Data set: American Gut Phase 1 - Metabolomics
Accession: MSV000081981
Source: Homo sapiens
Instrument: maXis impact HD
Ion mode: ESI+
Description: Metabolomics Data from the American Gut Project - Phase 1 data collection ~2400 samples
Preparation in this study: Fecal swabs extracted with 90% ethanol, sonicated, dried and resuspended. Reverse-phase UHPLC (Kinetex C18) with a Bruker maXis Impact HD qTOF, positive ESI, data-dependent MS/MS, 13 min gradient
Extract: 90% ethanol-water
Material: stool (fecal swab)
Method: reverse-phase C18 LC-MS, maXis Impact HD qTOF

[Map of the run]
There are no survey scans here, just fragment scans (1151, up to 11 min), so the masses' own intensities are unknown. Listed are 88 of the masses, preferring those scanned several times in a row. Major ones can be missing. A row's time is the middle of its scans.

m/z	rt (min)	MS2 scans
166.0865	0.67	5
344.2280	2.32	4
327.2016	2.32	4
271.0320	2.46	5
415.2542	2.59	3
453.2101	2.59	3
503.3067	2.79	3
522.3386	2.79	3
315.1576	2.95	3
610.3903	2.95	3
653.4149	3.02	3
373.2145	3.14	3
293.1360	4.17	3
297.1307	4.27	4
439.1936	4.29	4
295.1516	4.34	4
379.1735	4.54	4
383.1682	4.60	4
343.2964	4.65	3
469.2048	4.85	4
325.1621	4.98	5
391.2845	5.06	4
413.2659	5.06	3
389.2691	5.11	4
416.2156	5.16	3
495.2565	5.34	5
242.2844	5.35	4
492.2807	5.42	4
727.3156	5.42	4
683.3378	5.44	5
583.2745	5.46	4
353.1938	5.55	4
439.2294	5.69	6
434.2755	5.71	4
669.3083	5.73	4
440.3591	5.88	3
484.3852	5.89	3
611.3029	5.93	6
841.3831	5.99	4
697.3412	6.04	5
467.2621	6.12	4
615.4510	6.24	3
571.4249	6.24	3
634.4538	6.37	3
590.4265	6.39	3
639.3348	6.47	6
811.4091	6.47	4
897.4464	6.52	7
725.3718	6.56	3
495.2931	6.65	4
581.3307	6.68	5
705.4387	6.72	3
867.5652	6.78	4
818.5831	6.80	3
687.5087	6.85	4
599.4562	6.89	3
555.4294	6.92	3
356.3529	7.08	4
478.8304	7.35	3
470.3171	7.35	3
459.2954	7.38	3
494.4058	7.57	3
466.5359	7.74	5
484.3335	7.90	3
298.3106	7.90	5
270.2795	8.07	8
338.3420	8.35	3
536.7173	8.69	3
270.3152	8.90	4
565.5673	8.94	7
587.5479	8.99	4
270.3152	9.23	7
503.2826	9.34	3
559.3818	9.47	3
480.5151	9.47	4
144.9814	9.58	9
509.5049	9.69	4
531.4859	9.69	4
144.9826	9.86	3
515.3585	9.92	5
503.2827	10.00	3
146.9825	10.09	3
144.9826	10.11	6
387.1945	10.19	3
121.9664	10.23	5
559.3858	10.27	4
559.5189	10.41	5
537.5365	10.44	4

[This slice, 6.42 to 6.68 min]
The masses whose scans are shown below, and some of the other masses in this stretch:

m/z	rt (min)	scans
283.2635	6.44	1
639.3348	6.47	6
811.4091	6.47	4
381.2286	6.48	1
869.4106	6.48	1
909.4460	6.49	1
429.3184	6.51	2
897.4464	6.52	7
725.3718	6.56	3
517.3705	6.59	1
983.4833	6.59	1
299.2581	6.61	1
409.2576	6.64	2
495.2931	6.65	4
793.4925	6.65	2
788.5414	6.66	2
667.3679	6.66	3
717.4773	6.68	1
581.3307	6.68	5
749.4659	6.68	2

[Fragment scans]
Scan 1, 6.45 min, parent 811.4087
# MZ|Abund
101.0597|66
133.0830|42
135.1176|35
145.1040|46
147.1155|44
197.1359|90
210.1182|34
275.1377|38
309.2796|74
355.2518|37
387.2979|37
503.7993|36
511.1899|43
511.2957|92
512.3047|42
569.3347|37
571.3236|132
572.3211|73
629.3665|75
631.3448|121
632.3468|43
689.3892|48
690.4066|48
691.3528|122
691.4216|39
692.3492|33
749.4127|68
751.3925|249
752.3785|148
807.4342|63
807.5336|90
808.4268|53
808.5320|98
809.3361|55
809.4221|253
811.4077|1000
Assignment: Best ion formula, uncertain: C39H64NaO16+. A better scan would help confirm this.

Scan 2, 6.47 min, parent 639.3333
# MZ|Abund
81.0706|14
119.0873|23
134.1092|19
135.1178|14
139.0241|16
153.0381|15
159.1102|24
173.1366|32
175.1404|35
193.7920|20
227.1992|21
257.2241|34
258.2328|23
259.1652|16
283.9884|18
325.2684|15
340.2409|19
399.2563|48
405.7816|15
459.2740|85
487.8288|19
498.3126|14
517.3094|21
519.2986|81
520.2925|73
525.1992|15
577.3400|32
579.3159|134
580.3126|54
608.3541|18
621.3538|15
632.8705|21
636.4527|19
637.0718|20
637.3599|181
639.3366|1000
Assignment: Best ion formula, uncertain: C31H52NaO12+. A better scan would help confirm this.

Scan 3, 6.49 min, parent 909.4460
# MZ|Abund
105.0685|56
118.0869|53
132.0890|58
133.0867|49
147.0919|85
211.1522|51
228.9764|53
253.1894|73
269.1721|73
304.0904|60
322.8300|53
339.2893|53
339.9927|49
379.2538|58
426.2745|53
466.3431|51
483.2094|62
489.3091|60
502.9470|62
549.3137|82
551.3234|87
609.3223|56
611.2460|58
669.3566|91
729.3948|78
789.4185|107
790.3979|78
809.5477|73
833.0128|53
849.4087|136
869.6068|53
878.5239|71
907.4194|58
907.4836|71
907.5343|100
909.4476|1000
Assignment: Best ion formula, uncertain: C44H70NaO18+. A better scan would help confirm this.

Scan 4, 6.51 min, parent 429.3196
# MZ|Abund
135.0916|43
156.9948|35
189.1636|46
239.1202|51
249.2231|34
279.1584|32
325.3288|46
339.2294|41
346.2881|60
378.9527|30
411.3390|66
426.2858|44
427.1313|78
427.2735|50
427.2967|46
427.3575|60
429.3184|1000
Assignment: Best ion formula, uncertain: C24H45O6+. A better scan would help confirm this.

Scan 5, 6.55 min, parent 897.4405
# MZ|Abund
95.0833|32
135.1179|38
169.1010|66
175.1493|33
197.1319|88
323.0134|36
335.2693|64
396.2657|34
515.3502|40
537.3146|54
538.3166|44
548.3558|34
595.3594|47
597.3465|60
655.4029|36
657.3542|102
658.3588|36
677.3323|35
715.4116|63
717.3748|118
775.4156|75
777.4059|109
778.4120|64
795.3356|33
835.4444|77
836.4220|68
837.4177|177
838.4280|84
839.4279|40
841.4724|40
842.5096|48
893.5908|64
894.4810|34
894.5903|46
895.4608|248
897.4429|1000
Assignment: Best ion formula, uncertain: C50H66NaO13+. Estimated probability 0.69.

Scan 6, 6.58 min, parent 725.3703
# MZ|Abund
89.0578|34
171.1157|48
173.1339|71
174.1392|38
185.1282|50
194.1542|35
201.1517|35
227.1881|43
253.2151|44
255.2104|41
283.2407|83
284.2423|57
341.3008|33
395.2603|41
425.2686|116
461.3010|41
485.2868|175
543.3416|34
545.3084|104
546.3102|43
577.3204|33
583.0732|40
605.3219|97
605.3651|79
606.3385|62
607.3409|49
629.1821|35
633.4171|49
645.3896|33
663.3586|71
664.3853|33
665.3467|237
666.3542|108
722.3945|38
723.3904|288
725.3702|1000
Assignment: Best ion formula, uncertain: C35H58NaO14+. A better scan would help confirm this.

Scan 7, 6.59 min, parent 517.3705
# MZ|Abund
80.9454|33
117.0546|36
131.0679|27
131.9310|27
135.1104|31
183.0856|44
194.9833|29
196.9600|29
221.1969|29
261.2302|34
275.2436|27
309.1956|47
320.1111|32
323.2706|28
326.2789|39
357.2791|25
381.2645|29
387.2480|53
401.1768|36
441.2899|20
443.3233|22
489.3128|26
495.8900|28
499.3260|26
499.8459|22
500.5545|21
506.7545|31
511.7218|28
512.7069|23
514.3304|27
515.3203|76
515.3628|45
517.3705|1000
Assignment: Best ion formula, uncertain: C26H54NaO8+. This ion alone may not settle the call.

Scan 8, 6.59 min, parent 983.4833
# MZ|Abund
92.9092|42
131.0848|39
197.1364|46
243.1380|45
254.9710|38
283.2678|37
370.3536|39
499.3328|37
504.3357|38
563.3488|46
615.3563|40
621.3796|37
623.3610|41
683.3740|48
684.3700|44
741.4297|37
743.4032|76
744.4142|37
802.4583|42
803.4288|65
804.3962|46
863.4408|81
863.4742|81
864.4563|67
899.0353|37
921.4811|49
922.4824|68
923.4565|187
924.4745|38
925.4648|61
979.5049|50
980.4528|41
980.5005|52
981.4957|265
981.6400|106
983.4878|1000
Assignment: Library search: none. No formula scored well. Neutral losses: C2H4O2 to 923.4565. Low-mass fragments fit 131.0848 C10H11+.

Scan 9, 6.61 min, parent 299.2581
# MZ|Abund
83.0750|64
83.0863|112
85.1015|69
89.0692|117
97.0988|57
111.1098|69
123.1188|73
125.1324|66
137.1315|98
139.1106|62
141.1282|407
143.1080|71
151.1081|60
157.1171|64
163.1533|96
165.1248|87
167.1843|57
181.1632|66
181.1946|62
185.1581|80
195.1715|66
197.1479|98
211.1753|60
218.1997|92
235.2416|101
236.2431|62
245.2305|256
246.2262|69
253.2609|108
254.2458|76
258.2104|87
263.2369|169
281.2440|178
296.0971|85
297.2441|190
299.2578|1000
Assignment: Ion formula C18H35O3+; adduct and structure open.

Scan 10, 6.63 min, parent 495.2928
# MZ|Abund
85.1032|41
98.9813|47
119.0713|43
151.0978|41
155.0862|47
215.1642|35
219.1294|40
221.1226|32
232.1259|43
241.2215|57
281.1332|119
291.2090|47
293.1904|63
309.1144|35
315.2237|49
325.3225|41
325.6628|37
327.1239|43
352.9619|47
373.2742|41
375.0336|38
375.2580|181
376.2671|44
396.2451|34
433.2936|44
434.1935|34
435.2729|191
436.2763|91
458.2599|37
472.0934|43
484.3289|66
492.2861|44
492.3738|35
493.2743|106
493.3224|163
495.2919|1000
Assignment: Best ion formula, uncertain: C25H44NaO8+.

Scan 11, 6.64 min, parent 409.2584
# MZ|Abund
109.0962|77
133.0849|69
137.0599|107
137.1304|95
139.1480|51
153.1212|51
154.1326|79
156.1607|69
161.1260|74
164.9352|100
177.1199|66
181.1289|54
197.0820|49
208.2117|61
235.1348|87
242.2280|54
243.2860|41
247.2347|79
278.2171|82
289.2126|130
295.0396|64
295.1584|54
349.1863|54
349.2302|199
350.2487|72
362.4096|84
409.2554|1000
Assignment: Best ion formula, uncertain: C23H37O6+.

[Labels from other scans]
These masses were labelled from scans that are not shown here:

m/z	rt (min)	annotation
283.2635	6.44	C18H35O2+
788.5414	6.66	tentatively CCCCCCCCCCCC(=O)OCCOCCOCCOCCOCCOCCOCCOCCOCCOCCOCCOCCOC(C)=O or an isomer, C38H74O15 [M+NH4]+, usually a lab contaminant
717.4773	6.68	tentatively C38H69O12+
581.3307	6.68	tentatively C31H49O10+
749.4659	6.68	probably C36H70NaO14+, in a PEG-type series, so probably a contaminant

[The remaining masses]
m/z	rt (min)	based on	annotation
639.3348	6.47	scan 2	tentatively C31H52NaO12+
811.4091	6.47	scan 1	tentatively C39H64NaO16+
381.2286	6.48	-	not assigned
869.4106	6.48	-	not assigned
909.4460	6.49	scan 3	tentatively C44H70NaO18+
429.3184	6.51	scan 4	tentatively C24H45O6+
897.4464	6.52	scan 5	tentatively C50H66NaO13+
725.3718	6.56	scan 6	tentatively C35H58NaO14+
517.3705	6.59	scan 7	tentatively C26H54NaO8+
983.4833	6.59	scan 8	not assigned
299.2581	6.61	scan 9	probably C18H35O3+
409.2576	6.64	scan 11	tentatively C23H37O6+
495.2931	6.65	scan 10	tentatively C25H44NaO8+
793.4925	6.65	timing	probably [M+Na]+ of the molecule that gives 788.5414 (C38H74O15), usually a lab contaminant
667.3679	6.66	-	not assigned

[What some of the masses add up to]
- At 6.66 min, 2 masses probably come from one molecule, tentatively CCCCCCCCCCCC(=O)OCCOCCOCCOCCOCCOCCOCCOCCOCCOCCOCCOCCOC(C)=O or an isomer (C38H74O15), usually a lab contaminant: 788.5414 [M+NH4]+ and 793.4925 [M+Na]+.